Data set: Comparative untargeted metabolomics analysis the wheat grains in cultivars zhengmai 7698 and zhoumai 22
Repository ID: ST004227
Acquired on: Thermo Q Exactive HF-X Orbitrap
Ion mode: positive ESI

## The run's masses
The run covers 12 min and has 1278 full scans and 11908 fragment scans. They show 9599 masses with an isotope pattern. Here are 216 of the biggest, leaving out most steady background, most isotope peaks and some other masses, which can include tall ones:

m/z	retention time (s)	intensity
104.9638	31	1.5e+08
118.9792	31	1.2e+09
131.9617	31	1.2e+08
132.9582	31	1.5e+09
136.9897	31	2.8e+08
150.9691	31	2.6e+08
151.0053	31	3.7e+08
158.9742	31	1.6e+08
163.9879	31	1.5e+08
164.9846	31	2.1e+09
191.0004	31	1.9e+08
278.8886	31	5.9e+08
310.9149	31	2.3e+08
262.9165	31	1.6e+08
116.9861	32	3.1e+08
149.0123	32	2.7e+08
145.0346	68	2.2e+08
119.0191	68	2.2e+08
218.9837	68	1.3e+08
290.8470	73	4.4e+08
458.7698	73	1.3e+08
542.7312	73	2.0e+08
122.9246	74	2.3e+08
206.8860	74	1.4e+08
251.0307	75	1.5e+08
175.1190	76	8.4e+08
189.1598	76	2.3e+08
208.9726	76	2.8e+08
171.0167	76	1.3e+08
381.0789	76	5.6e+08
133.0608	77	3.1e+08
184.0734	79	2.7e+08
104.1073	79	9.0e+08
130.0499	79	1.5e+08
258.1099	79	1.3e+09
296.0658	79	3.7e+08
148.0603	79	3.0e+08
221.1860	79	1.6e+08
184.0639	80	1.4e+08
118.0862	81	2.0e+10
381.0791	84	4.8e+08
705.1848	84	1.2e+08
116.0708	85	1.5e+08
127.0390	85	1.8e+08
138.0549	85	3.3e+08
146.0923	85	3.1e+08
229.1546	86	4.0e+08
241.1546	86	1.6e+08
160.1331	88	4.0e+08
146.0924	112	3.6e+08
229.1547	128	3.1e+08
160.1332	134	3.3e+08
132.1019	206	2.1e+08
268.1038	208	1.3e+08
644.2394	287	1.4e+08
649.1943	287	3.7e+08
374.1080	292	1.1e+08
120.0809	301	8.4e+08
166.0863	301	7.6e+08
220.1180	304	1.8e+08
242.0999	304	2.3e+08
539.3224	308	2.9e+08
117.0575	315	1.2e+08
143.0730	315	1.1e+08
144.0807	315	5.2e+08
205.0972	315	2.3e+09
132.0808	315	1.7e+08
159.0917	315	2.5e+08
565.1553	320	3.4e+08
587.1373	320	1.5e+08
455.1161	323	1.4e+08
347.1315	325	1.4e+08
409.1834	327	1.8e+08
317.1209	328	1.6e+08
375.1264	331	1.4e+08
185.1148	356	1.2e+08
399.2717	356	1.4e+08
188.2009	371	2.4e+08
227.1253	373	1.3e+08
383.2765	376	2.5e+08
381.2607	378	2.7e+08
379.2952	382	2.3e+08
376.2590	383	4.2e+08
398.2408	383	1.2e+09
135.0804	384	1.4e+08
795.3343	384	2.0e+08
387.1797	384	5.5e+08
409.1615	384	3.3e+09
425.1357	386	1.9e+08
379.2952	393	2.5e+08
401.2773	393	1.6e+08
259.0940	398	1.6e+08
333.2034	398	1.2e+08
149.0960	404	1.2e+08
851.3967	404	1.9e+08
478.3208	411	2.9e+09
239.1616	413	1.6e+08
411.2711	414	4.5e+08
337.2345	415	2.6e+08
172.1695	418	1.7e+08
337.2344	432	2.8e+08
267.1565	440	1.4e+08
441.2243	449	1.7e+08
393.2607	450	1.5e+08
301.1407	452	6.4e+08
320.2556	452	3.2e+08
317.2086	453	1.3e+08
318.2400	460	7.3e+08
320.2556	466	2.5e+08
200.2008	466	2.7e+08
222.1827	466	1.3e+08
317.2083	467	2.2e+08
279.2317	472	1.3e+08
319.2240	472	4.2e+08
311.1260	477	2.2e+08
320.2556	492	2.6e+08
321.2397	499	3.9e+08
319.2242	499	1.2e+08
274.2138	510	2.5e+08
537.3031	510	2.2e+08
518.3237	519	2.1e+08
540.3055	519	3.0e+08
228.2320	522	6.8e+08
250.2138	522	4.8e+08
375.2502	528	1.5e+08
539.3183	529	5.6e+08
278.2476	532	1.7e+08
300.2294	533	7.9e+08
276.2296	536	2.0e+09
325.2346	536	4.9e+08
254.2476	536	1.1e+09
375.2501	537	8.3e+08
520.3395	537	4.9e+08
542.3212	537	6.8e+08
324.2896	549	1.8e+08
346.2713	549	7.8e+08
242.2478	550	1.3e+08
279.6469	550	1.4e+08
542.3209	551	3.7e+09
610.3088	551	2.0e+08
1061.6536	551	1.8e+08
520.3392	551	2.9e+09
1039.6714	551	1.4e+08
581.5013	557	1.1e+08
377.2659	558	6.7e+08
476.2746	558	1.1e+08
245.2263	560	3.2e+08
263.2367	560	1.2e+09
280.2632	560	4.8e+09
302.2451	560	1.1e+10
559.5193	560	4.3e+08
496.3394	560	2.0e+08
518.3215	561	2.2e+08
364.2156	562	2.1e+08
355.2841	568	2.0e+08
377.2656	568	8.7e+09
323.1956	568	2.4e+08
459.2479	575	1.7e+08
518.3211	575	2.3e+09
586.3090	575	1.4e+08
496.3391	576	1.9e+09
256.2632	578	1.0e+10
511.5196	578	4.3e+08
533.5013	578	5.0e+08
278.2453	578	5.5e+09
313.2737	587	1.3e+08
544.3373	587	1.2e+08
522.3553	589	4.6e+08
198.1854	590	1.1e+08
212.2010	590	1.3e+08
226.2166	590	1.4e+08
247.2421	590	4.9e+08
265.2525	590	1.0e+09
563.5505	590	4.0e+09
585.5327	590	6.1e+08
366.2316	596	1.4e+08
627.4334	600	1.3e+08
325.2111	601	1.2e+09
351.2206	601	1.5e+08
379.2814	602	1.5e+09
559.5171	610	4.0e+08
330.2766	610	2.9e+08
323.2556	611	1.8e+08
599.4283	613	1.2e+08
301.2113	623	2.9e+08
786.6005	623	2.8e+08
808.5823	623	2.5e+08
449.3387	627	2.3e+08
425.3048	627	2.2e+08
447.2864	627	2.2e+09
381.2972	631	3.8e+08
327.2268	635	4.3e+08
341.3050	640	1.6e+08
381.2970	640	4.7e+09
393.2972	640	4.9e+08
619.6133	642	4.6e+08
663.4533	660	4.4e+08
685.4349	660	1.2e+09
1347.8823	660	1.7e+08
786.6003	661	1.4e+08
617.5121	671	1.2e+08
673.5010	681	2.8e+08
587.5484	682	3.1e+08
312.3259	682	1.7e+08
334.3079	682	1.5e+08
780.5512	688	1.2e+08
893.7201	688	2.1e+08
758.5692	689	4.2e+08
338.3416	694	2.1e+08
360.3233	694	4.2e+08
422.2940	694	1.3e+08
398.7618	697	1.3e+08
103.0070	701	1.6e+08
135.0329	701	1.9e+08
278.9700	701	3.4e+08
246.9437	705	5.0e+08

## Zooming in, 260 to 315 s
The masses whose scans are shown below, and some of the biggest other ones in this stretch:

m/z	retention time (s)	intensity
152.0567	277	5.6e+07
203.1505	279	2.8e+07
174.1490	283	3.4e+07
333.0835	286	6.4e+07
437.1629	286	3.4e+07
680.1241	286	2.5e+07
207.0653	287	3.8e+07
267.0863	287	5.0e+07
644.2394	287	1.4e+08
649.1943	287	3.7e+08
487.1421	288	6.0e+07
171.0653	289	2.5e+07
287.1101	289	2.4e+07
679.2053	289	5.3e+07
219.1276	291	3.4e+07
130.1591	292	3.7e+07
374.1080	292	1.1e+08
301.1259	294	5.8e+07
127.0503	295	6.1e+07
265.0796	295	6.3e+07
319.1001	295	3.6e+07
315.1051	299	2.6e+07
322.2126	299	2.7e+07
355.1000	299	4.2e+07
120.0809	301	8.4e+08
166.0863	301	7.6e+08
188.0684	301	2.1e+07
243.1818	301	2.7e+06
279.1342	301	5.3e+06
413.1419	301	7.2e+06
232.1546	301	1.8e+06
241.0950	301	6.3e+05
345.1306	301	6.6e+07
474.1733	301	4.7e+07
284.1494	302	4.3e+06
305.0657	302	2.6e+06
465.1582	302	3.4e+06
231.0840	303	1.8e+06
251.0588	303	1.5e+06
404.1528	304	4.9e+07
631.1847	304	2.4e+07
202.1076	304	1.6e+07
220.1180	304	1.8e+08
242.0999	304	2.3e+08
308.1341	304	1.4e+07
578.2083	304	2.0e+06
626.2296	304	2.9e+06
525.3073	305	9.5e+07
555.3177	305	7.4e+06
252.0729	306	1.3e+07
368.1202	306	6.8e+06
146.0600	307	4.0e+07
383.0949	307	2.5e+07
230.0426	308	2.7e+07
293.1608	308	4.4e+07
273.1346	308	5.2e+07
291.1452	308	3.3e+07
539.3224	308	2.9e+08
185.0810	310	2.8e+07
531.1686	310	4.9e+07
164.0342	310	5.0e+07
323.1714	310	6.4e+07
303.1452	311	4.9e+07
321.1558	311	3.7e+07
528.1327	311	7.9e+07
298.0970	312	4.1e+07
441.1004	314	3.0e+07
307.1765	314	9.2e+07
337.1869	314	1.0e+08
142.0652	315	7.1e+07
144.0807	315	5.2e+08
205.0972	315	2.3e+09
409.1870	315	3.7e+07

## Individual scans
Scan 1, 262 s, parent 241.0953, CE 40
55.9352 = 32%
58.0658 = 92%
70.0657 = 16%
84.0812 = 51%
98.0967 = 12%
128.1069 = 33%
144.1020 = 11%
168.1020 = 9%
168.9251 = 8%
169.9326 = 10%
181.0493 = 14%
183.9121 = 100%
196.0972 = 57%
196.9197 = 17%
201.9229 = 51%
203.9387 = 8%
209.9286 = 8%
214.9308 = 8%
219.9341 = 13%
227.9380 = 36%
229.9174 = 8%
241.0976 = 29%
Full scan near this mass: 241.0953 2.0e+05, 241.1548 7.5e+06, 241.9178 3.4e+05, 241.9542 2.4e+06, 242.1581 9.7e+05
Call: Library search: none. No confident formula. Low-mass fragments fit 144.1020 C7H14NO2+, 98.0967 C6H12N+, 84.0812 C5H10N+, 70.0657 C4H8N+, 58.0658 C3H8N+. The spectrum may be mixed.

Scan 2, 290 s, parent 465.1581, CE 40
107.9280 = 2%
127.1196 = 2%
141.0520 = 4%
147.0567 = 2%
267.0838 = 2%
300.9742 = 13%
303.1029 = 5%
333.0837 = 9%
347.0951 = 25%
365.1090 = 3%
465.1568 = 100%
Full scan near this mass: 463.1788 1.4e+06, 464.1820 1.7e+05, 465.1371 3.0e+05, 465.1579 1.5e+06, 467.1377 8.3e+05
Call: Likely formula C17H30O13 ([M+Na]+, ion C17H30NaO13+).
Peaks: 465.1568: C17H30NaO13+ (precursor); 365.1090: C14H21O11+; 347.0951: C12H20NaO10+ loss of C5H10O3; 267.0838: C11H16NaO6+ loss of C6H14O7; 141.0520: C5H10NaO3+

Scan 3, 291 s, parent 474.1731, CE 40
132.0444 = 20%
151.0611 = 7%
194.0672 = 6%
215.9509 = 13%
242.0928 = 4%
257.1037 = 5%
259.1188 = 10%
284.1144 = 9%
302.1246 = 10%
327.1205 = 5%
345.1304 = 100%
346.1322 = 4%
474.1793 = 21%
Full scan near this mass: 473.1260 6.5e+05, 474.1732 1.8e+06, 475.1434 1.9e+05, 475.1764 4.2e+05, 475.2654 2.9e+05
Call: Likely Folinic acid, Nc1nc(=O)c2c([nH]1)NCC(CNc1ccc(C(=O)NC(CCC(=O)O)C(=O)O)cc1)N2C=O (C20H23N7O7, [M+H]+).
Candidates for C20H23N7O7 [M+H]+, with the chance of each: Folinic acid, Nc1nc(=O)c2c([nH]1)NCC(CNc1ccc(C(=O)NC(CCC(=O)O)C(=O)O)cc1)N2C=O, p=71%; not listed, p=29%
Peaks: 474.1793: C20H24N7O7+ (precursor); 345.1304: C15H17N6O4+ loss of C5H7NO3; 242.0928: C13H12N3O2+; 132.0444: C8H6NO+

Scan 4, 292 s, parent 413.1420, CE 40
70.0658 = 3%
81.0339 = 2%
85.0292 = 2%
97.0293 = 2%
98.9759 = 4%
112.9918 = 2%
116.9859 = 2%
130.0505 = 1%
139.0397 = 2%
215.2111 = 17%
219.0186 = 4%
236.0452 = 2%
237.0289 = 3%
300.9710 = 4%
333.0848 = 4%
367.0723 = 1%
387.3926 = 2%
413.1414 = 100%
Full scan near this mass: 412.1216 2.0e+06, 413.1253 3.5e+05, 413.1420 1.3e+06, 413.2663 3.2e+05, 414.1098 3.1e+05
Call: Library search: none. No confident formula. Low-mass fragments fit 139.0397 C7H7O3+, 130.0505 C5H8NO3+, 97.0293 C5H5O2+, 85.0292 C4H5O2+, 81.0339 C5H5O+, 70.0658 C4H8N+.

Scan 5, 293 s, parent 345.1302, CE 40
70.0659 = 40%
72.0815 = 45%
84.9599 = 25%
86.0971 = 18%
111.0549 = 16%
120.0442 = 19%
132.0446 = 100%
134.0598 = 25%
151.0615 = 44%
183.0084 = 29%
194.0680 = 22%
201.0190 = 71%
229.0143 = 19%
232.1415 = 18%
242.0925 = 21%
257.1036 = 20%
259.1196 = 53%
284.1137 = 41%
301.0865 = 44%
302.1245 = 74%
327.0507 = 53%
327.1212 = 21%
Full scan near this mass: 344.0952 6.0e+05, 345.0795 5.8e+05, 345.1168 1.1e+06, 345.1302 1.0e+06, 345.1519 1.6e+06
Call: Comes out with scan 3, which has this ion among its fragments, so it may be a piece broken off in the ion source. Without that clue: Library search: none. Ranked ion formulas (unconfirmed): C14H21N2O8+ 0.08. Losses from the precursor: HNCO to 302.1245. Low-mass fragments fit 151.0615 C6H7N4O+, 86.0971 C5H12N+, 72.0815 C4H10N+, 70.0659 C4H8N+. The spectrum may be mixed.

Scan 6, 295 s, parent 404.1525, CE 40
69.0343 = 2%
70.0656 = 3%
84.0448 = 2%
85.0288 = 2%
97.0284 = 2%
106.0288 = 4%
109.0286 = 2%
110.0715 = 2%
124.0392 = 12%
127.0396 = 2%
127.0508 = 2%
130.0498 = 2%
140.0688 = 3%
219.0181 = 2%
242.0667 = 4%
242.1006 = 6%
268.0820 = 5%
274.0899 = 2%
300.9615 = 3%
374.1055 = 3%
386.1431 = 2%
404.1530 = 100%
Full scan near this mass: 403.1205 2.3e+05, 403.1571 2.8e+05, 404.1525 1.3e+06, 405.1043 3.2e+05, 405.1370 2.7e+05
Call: Ion formula probably C15H27NNaO10+.
Peaks: 404.1530: C15H27NNaO10+ (precursor); 386.1431: C15H25NNaO9+ loss of H2O; 274.0899: C9H17NNaO7+ loss of C6H10O3; 268.0820: C12H14NO6+; 242.1006: C9H17NNaO5+ loss of C6H10O5; 140.0688: C5H11NNaO2+; 130.0498: C5H8NO3+; 127.0396: C6H7O3+; 124.0392: C6H6NO2+; 109.0286: C6H5O2+; 106.0288: C6H4NO+; 97.0284: C5H5O2+; 85.0288: C4H5O2+; 84.0448: C4H6NO+; 70.0656: C4H8N+; 69.0343: C4H5O+

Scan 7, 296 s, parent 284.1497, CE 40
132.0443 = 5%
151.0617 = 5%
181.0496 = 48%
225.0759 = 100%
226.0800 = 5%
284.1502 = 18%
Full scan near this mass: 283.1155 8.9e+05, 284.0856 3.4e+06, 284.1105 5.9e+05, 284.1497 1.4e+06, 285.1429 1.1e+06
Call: Likely formula C14H22NO5 ([M]+, ion C14H22NO5+). Likely class: Benzene and substituted derivatives.
Candidates for C14H22NO5 [M]+, with the chance of each: COc1cc(C(=O)OCC[N+](C)(C)C)cc(OC)c1O (in silico), p=15%; not listed, p=85%
Peaks: 284.1502: C14H22NO5+ (precursor); 225.0759: C11H13O5+ loss of C3H9N; 181.0496: C9H9O4+ loss of C5H13NO; 132.0443: C8H6NO+

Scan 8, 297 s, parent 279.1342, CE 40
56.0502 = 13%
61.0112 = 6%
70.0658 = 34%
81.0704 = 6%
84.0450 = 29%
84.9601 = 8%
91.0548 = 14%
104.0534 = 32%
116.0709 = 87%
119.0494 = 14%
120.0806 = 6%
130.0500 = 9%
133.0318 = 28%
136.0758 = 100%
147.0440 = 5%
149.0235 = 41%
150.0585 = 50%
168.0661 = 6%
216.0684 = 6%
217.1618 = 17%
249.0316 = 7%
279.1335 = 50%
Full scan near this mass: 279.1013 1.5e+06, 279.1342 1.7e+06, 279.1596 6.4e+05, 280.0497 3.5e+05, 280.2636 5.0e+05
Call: tyrosyl-proline, NC(Cc1ccc(O)cc1)C(=O)N1CCCC1C(=O)O or a close isomer (C14H18N2O4, [M+H]+). Likely class: Carboxylic acids and derivatives.
Peaks: 279.1335: C14H19N2O4+ (precursor); 168.0661: C8H10NO3+ loss of C6H9NO; 149.0235: C8H5O3+ loss of C6H14N2O; 147.0440: C9H7O2+ loss of C5H12N2O2; 136.0758: C8H10NO+ loss of C6H9NO3; 130.0500: C5H8NO3+ loss of C9H11NO; 120.0806: C8H10N+ loss of C6H9NO4; 119.0494: C8H7O+ loss of C6H12N2O3; 116.0709: C5H10NO2+ loss of C9H9NO2; 91.0548: C7H7+ loss of C7H12N2O4; 84.0450: C4H6NO+ loss of C10H13NO3; 81.0704: C6H9+ loss of C8H10N2O4; 70.0658: C4H8N+; 56.0502: C3H6N+

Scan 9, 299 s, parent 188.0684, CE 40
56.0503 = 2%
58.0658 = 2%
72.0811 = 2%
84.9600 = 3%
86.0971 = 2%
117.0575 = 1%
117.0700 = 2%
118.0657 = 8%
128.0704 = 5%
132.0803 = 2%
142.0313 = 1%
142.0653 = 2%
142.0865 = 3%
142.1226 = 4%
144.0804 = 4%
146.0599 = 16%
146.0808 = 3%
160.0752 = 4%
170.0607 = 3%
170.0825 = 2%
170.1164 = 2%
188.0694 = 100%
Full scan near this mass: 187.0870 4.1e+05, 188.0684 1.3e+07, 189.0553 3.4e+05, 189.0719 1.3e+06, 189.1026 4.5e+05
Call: Likely Phenylalanine, NC(Cc1ccccc1)C(=O)O (C9H11NO2, [M+Na]+). Likely class: Carboxylic acids and derivatives. Another ion of the same compound would help confirm this.
Peaks: 188.0694: C9H11NNaO2+ (precursor); 146.0599: C9H8NO+; 128.0704: C6H10NO2+ loss of C3HNa; 118.0657: C8H8N+ loss of CH3NaO2; 117.0700: C9H9+ loss of H2NNaO2; 58.0658: C3H8N+ loss of C6H3NaO2; 56.0503: C3H6N+ loss of C6H5NaO2

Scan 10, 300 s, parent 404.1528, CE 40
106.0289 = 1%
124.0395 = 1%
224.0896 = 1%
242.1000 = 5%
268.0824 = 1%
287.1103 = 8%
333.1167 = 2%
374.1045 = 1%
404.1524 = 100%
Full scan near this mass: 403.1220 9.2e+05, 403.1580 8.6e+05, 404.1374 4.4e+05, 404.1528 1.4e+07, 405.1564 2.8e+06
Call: Likely formula C15H27NO10 ([M+Na]+, ion C15H27NNaO10+).
Candidates for C15H27NO10 [M+Na]+, with the chance of each: CC(C)(COC1OC(CO)C(O)C(O)C1O)C(O)C(=O)NCCC(=O)O, p=19%; not listed, p=81%
Peaks: 404.1524: C15H27NNaO10+ (precursor); 333.1167: C12H22NaO9+ loss of C3H5NO; 287.1103: C11H20NaO7+ loss of C4H7NO3; 268.0824: C12H14NO6+; 242.1000: C9H17NNaO5+ loss of C6H10O5; 224.0896: C9H15NNaO4+ loss of C6H12O6; 124.0395: C6H6NO2+; 106.0289: C6H4NO+

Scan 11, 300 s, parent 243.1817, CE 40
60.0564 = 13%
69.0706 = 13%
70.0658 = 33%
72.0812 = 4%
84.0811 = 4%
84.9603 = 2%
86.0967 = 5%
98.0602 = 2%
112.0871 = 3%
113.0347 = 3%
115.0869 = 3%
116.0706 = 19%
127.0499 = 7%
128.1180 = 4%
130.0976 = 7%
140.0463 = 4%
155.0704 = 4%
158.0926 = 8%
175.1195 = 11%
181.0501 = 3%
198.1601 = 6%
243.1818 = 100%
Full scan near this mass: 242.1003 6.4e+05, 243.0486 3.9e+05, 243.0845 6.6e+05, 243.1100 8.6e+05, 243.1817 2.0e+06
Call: Tentatively CC(C)=CCN=C(N)NCCCC(N)C(=O)O (C11H22N4O2, [M+H]+). Likely class: Carboxylic acids and derivatives. The spectrum may be mixed.
Candidates for C11H22N4O2 [M+H]+, with the chance of each: CC(C)=CCN=C(N)NCCCC(N)C(=O)O, p=56%; not listed, p=44%
Peaks: 243.1818: C11H23N4O2+ (precursor); 198.1601: C10H20N3O+ loss of CH3NO; 175.1195: C6H15N4O2+ loss of C5H8; 158.0926: C6H12N3O2+ loss of C5H11N; 155.0704: C6H9N3O2+•; 130.0976: C5H12N3O+ loss of C6H11NO; 128.1180: C6H14N3+ loss of C5H9NO2; 127.0499: C5H7N2O2+ loss of C6H16N2; 116.0706: C5H10NO2+ loss of C6H13N3; 115.0869: C5H11N2O+ loss of C6H12N2O; 113.0347: C4H5N2O2+ loss of C7H18N2; 112.0871: C5H10N3+ loss of C6H13NO2; 98.0602: C5H8NO+ loss of C6H15N3O; 86.0967: C5H12N+ loss of C6H11N3O2; 84.0811: C5H10N+ loss of C6H13N3O2; 72.0812: C4H10N+ loss of C7H13N3O2; 70.0658: C4H8N+ loss of C7H15N3O2; 69.0706: C5H9+ loss of C6H14N4O2

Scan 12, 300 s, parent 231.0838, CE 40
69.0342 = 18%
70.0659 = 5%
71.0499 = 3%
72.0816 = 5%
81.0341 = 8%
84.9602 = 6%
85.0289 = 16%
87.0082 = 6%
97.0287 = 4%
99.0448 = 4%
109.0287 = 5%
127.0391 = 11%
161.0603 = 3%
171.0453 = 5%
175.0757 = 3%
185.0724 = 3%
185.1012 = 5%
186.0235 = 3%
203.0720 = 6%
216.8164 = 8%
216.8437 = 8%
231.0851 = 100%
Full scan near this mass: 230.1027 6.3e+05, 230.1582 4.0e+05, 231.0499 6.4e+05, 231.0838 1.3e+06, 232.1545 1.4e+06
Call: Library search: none. No confident formula. Low-mass fragments fit 81.0341 C5H5O+, 71.0499 C4H7O+, 69.0342 C4H5O+.

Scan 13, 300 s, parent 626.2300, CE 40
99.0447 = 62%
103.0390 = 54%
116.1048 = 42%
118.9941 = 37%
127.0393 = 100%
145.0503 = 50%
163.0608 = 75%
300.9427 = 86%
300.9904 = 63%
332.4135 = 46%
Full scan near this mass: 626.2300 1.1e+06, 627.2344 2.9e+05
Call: Likely formula C25H36O17 ([M+NH4]+, ion C25H40NO17+). Likely class: Saccharolipids.
Peaks: 163.0608: C6H11O5+; 145.0503: C6H9O4+; 127.0393: C6H7O3+; 103.0390: C4H7O3+; 99.0447: C5H7O2+

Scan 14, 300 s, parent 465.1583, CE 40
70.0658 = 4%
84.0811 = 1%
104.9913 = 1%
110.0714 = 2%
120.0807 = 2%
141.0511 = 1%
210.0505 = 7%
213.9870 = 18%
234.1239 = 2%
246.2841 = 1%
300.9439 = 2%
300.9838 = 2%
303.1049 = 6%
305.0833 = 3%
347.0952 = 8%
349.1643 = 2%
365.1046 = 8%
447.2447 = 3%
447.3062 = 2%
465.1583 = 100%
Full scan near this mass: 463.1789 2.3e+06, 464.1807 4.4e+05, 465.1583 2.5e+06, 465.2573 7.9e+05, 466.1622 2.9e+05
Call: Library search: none. No confident formula. Low-mass fragments fit 120.0807 C8H10N+, 110.0714 C5H8N3+, 84.0811 C5H10N+, 70.0658 C4H8N+.

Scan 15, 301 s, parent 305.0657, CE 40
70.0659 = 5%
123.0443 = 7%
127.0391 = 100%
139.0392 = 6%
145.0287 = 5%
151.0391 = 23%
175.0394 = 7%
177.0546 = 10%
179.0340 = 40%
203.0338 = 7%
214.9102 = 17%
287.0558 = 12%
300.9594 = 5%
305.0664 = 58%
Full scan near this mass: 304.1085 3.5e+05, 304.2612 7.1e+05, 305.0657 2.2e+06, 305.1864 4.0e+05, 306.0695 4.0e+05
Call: Ion formula C15H13O7+; adduct and structure open.
Peaks: 305.0664: C15H13O7+ (precursor); 287.0558: C15H11O6+ loss of H2O; 203.0338: C11H7O4+ loss of C4H6O3; 179.0340: C9H7O4+ loss of C6H6O3; 177.0546: C10H9O3+ loss of C5H4O4; 175.0394: C10H7O3+ loss of C5H6O4; 151.0391: C8H7O3+ loss of C7H6O4; 145.0287: C9H5O2+ loss of C6H8O5; 139.0392: C7H7O3+ loss of C8H6O4; 127.0391: C6H7O3+ loss of C9H6O4; 123.0443: C7H7O2+ loss of C8H6O5

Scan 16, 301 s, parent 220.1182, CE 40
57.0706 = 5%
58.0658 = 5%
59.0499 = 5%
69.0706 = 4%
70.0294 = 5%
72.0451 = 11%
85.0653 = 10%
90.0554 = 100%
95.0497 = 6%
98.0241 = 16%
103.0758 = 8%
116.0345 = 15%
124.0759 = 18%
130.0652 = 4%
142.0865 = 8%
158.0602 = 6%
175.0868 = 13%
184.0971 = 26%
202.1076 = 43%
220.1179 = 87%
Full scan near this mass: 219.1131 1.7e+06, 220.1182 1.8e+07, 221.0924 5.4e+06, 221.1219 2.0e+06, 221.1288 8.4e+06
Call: C9H17NO5, seen as [M+H]+. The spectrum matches pantothenic acid, CC(C)(CO)C(O)C(=O)NCCC(=O)O (MSI level 2). No standard was run, so an isomer is possible. (Organooxygen compounds).
Peaks: 220.1179: C9H18NO5+ (precursor); 202.1076: C9H16NO4+ loss of H2O; 184.0971: C9H14NO3+ loss of 2 H2O; 142.0865: C7H12NO2+ loss of C2H6O3; 124.0759: C7H10NO+; 116.0345: C4H6NO3+ loss of C5H12O2; 103.0758: C5H11O2+ loss of C4H7NO3; 98.0241: C4H4NO2+; 95.0497: C6H7O+; 90.0554: C3H8NO2+ loss of C6H10O3; 85.0653: C5H9O+ loss of C4H9NO4; 72.0451: C3H6NO+ loss of C6H12O4; 70.0294: C3H4NO+ loss of C6H14O4; 69.0706: C5H9+ loss of C4H9NO5; 59.0499: C3H7O+ loss of C6H11NO4; 57.0706: C4H9+ loss of C5H9NO5

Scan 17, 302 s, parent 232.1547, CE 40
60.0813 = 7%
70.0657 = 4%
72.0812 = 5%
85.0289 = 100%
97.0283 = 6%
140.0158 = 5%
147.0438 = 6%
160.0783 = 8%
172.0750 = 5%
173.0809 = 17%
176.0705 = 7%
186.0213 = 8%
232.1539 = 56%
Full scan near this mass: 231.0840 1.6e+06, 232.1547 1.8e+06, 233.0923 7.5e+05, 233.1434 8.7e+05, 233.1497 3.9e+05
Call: Fragments are those of a acylcarnitine. Mass fits CAR 4:0, C11H21NO4, as [M+H]+.
Peaks: 232.1539: C11H22NO4+ (precursor); 173.0809: C8H13O4+ loss of C3H9N; 97.0283: C5H5O2+; 85.0289: C4H5O2+ loss of C7H17NO2; 72.0812: C4H10N+ loss of C7H12O4; 70.0657: C4H8N+ loss of C7H14O4; 60.0813: C3H10N+ loss of C8H12O4

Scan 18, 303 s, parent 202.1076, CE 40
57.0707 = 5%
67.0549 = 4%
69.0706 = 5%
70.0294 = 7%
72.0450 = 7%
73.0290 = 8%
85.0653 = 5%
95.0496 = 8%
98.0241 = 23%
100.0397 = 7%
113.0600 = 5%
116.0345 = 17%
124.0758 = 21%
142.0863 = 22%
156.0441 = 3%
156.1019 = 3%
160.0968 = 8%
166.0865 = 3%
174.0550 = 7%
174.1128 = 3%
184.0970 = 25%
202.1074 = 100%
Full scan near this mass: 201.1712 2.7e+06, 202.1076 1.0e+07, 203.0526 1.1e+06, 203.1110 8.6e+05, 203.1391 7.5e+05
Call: Comes out with scan 16, and together they fit one molecule, C9H17NO5, as [M+H]+ there and [M+H-H2O]+ here. That would make the ion C9H16NO4+.
Peaks: 202.1074: C9H16NO4+ (precursor); 184.0970: C9H14NO3+ loss of H2O; 174.1128: C8H16NO3+ loss of CO; 166.0865: C9H12NO2+ loss of 2 H2O; 160.0968: C7H14NO3+ loss of C2H2O; 156.1019: C8H14NO2+ loss of CH2O2; 142.0863: C7H12NO2+ loss of C2H4O2; 124.0758: C7H10NO+ loss of C2H6O3; 116.0345: C4H6NO3+ loss of C5H10O; 113.0600: C6H9O2+ loss of C3H7NO2; 100.0397: C4H6NO2+ loss of C5H10O2; 98.0241: C4H4NO2+ loss of C5H12O2; 95.0496: C6H7O+ loss of C3H9NO3; 85.0653: C5H9O+ loss of C4H7NO3; 73.0290: C3H5O2+ loss of C6H11NO2; 72.0450: C3H6NO+ loss of C6H10O3; 70.0294: C3H4NO+ loss of C6H12O3; 69.0706: C5H9+ loss of C4H7NO4; 67.0549: C5H7+ loss of C4H9NO4; 57.0707: C4H9+ loss of C5H7NO4

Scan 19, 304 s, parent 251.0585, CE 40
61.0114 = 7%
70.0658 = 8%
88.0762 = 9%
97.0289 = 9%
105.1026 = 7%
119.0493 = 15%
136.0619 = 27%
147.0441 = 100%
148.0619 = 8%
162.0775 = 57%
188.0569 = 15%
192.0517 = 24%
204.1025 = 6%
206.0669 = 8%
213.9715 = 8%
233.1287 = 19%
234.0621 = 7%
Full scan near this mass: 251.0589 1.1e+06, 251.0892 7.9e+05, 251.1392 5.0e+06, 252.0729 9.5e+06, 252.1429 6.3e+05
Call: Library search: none. No confident formula. Low-mass fragments fit 97.0289 C5H5O2+, 70.0658 C4H8N+. The spectrum may be mixed.

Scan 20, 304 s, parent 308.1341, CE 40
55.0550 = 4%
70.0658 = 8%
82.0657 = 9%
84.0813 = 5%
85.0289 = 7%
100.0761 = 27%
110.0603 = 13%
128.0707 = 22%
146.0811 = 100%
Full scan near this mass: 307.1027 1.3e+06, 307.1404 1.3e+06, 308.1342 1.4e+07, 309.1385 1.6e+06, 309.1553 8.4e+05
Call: Likely formula C12H21NO8 ([M+H]+, ion C12H22NO8+).
Peaks: 146.0811: C6H12NO3+ loss of C6H10O5; 128.0707: C6H10NO2+ loss of C6H12O6; 110.0603: C6H8NO+ loss of C6H14O7; 100.0761: C5H10NO+; 85.0289: C4H5O2+; 84.0813: C5H10N+; 82.0657: C5H8N+; 70.0658: C4H8N+; 55.0550: C4H7+

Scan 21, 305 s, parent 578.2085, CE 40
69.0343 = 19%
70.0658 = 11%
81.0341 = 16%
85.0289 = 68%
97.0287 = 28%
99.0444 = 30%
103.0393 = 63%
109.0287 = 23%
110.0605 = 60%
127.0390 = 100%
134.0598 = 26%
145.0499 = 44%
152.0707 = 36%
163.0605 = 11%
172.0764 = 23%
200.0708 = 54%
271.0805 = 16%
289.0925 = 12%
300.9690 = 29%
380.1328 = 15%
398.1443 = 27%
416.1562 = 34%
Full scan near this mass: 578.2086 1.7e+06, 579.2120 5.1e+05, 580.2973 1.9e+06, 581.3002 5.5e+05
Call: Ion formula C24H36NO15+; adduct and structure open. Likely class: Saccharolipids.
Peaks: 416.1562: C18H26NO10+ loss of C6H10O5; 398.1443: C18H24NO9+ loss of C6H12O6; 380.1328: C15H24O11+•; 289.0925: C12H17O8+; 200.0708: C12H10NO2+; 172.0764: C11H10NO+; 163.0605: C6H11O5+; 152.0707: C8H10NO2+; 145.0499: C6H9O4+; 134.0598: C8H8NO+; 127.0390: C6H7O3+; 110.0605: C6H8NO+; 109.0287: C6H5O2+; 103.0393: C4H7O3+; 99.0444: C5H7O2+; 97.0287: C5H5O2+; 85.0289: C4H5O2+; 81.0341: C5H5O+; 70.0658: C4H8N+; 69.0343: C4H5O+

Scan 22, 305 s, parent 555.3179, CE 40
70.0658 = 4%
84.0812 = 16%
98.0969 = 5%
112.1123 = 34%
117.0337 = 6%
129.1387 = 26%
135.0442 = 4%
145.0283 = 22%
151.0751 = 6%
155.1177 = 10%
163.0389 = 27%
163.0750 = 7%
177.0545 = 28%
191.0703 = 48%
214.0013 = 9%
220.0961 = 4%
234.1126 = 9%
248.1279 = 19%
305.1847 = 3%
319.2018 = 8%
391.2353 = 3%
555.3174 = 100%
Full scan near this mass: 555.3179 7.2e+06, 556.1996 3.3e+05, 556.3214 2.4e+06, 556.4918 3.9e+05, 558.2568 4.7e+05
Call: Likely formula C30H42N4O6 ([M+H]+, ion C30H43N4O6+).
Peaks: 555.3174: C30H43N4O6+ (precursor); 391.2353: C20H31N4O4+ loss of C10H12O2; 319.2018: C18H27N2O3+; 248.1279: C12H16N4O2+•; 234.1126: C13H16NO3+; 191.0703: C11H11O3+; 177.0545: C10H9O3+; 163.0750: C10H11O2+; 163.0389: C9H7O3+; 155.1177: C8H15N2O+; 151.0751: C9H11O2+; 145.0283: C9H5O2+; 135.0442: C8H7O2+; 129.1387: C7H17N2+; 117.0337: C8H5O+; 112.1123: C7H14N+; 98.0969: C6H12N+; 84.0812: C5H10N+; 70.0658: C4H8N+

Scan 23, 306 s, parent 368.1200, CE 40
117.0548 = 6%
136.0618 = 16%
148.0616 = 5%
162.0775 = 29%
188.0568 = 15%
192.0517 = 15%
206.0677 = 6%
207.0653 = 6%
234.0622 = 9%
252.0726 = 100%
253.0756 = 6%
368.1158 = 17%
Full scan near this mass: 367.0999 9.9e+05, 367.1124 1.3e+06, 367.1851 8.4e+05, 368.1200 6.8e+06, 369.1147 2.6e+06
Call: Likely formula C14H17N5O7 ([M+H]+, ion C14H18N5O7+). Likely class: Purine nucleosides.
Candidates for C14H17N5O7 [M+H]+, with the chance of each: O=C(O)CC(Nc1ncnc2c1ncn2C1CC(O)C(CO)O1)C(=O)O (in silico), p=21%; not listed, p=79%
Peaks: 252.0726: C9H10N5O4+ loss of C5H8O3; 207.0653: C11H11O4+ loss of C3H7N5O3; 206.0677: C8H8N5O2+ loss of C6H10O5; 188.0568: C8H6N5O+ loss of C6H12O6; 117.0548: C5H9O3+

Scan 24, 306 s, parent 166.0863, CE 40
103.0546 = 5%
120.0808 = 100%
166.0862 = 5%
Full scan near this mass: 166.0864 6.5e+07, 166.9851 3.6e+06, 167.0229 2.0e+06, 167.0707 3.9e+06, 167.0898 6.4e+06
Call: Elutes with scan 9, and together they fit one molecule, C9H11NO2, as [M+Na]+ there and [M+H]+ here. The ion is then C9H12NO2+.
Peaks: 166.0862: C9H12NO2+ (precursor); 120.0808: C8H10N+ loss of CH2O2; 103.0546: C8H7+ loss of CH5NO2

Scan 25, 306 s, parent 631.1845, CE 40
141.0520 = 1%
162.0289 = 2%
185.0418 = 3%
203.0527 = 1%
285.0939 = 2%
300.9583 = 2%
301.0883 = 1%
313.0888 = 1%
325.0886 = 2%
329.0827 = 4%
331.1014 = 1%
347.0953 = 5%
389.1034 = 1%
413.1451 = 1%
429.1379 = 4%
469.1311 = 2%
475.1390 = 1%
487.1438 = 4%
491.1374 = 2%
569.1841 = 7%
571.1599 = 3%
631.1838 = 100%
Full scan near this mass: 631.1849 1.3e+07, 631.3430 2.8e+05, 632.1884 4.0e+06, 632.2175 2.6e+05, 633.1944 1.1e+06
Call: Elutes with scan 13, and the two masses fit one molecule, C25H36O17, as [M+NH4]+ there and [M+Na]+ here. The ion is then C25H36NaO17+.
Peaks: 631.1838: C25H36NaO17+ (precursor); 569.1841: C24H34NaO14+ loss of CH2O3; 491.1374: C18H28NaO14+ loss of C7H8O3; 487.1438: C19H28NaO13+ loss of C6H8O4; 429.1379: C17H26NaO11+; 413.1451: C19H25O10+; 347.0953: C12H20NaO10+; 331.1014: C12H20NaO9+; 329.0827: C21H13O4+; 203.0527: C6H12NaO6+; 185.0418: C6H10NaO5+; 162.0289: C7H7NaO3+•; 141.0520: C5H10NaO3+

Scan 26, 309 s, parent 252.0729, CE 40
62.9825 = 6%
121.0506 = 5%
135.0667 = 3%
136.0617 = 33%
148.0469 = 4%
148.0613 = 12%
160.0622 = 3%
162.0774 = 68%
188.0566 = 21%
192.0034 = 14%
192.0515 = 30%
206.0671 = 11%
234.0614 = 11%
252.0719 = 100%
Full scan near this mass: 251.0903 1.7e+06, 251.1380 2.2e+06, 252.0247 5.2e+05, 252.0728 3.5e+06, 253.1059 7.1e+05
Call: Elutes with scan 23, whose fragments include this mass, so it may be a piece formed before the scan. From this scan alone: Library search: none. No confident formula. Losses from the precursor: CH2O2 to 206.0671, C2H4O2 to 192.0515, CH2O2 + H2O to 188.0566. Low-mass fragments fit 148.0613 C5H10NO4+.

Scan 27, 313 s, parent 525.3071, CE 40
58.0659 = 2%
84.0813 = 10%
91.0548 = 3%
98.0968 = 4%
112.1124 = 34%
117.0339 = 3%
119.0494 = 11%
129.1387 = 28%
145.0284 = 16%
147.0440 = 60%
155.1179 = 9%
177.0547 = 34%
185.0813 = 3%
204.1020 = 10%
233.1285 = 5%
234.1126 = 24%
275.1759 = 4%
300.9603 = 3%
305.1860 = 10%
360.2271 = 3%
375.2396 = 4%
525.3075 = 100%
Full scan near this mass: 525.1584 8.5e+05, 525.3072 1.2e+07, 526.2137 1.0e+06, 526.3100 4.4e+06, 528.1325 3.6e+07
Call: Tentatively COc1cc(C=CC(=O)N(CCCNCCCCNCCCN)C(=O)C=Cc2ccc(O)cc2)ccc1O or a related isomer (C29H40N4O5, [M+H]+).
Candidates for C29H40N4O5 [M+H]+, with the chance of each: COc1cc(C=CC(=O)N(CCCNCCCCNCCCN)C(=O)C=Cc2ccc(O)cc2)ccc1O, p=35%; not listed, p=65%
Peaks: 525.3075: C29H41N4O5+ (precursor); 375.2396: C20H31N4O3+ loss of C9H10O2; 305.1860: C17H25N2O3+; 275.1759: C16H23N2O2+; 234.1126: C13H16NO3+; 233.1285: C13H17N2O2+; 204.1020: C12H14NO2+; 185.0813: C9H13O4+; 177.0547: C10H9O3+; 155.1179: C8H15N2O+; 147.0440: C9H7O2+; 145.0284: C9H5O2+; 129.1387: C7H17N2+; 119.0494: C8H7O+; 117.0339: C8H5O+; 112.1124: C7H14N+; 98.0968: C6H12N+; 91.0548: C7H7+; 84.0813: C5H10N+; 58.0659: C3H8N+

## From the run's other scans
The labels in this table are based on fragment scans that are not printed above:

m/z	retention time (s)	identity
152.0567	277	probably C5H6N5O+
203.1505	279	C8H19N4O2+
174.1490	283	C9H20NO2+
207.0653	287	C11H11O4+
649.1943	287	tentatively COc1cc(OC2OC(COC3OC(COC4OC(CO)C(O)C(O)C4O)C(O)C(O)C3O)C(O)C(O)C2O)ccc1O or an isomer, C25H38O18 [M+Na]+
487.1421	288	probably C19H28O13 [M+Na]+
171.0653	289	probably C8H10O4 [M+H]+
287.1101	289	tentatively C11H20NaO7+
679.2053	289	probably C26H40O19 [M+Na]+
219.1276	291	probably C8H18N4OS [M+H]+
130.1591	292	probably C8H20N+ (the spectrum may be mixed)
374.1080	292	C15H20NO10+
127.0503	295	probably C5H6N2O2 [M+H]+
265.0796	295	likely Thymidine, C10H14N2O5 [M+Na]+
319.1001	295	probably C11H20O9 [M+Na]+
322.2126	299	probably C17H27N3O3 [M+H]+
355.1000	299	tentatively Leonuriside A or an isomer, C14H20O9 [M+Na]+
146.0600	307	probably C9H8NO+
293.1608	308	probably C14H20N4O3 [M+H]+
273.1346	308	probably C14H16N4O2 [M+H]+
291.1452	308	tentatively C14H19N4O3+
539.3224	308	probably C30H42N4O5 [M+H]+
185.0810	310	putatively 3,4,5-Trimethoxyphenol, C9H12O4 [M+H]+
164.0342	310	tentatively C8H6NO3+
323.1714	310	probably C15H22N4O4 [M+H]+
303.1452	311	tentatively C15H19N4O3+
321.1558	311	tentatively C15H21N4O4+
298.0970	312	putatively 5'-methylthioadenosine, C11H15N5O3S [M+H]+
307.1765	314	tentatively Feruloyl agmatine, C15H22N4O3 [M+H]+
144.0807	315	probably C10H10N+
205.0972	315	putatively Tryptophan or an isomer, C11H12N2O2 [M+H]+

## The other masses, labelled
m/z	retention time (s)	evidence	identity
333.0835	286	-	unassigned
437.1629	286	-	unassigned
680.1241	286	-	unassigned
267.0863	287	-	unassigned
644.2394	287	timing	probably [M+NH4]+ of the molecule that gives 649.1943 (C25H38O18)
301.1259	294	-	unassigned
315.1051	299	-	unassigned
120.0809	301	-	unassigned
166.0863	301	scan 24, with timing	probably [M+H]+ of the molecule that gives 188.0684 (likely Phenylalanine)
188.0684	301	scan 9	likely Phenylalanine, C9H11NO2 [M+Na]+
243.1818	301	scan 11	tentatively CC(C)=CCN=C(N)NCCCC(N)C(=O)O, C11H22N4O2 [M+H]+ (the spectrum may be mixed)
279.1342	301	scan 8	tyrosyl-proline or an isomer, C14H18N2O4 [M+H]+
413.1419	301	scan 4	unassigned
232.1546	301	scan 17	CAR 4:0, C11H21NO4 [M+H]+
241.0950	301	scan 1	unassigned
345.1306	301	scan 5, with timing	probably an in-source fragment of the molecule that gives 474.1733 (likely Folinic acid)
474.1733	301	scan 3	likely Folinic acid, C20H23N7O7 [M+H]+
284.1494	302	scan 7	probably C14H22NO5 [M]+
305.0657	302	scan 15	C15H13O7+
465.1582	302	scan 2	probably C17H30O13 [M+Na]+
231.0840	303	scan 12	unassigned
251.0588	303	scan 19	unassigned
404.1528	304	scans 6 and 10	probably C15H27NO10 [M+Na]+
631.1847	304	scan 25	probably C25H36O17 [M+Na]+
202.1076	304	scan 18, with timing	probably [M+H-H2O]+ of the molecule that gives 220.1180 (putatively pantothenic acid)
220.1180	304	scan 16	putatively pantothenic acid, C9H17NO5 [M+H]+
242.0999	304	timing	probably [M+Na]+ of the molecule that gives 220.1180 (putatively pantothenic acid)
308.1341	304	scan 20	probably C12H21NO8 [M+H]+
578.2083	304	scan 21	C24H36NO15+
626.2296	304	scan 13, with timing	probably [M+NH4]+ of the molecule that gives 631.1847 (C25H36O17)
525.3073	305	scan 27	tentatively COc1cc(C=CC(=O)N(CCCNCCCCNCCCN)C(=O)C=Cc2ccc(O)cc2)ccc1O or an isomer, C29H40N4O5 [M+H]+
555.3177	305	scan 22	probably C30H42N4O6 [M+H]+
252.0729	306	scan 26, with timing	probably an in-source fragment of the molecule that gives 368.1202 (C14H17N5O7)
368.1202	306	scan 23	probably C14H17N5O7 [M+H]+
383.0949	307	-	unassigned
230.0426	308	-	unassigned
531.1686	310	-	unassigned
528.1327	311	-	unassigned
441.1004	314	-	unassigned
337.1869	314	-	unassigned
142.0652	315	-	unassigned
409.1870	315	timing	probably [2M+H]+ of the molecule that gives 205.0972 (putatively Tryptophan or an isomer)

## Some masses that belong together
- At 287 s, 2 masses probably come from one molecule, tentatively COc1cc(OC2OC(COC3OC(COC4OC(CO)C(O)C(O)C4O)C(O)C(O)C3O)C(O)C(O)C2O)ccc1O or an isomer (C25H38O18): 649.1943 [M+Na]+ and 644.2394 [M+NH4]+.
- At 301 s, 2 masses probably come from one molecule, likely Phenylalanine (C9H11NO2): 188.0684 [M+Na]+ and 166.0863 [M+H]+.
- At 301 s, 2 masses probably come from one molecule, likely Folinic acid (C20H23N7O7): 474.1733 [M+H]+ and 345.1306 fragment.
- At 304 s, 2 masses probably come from one molecule, C25H36O17: 631.1847 [M+Na]+ and 626.2296 [M+NH4]+.
- At 304 s, 3 masses probably come from one molecule, putatively pantothenic acid (C9H17NO5): 220.1180 [M+H]+, 242.0999 [M+Na]+ and 202.1076 [M+H-H2O]+.
- At 306 s, 2 masses probably come from one molecule, C14H17N5O7: 368.1202 [M+H]+ and 252.0729 fragment.
- At 315 s, 2 masses probably come from one molecule, putatively Tryptophan or an isomer (C11H12N2O2): 205.0972 [M+H]+ and 409.1870 [2M+H]+.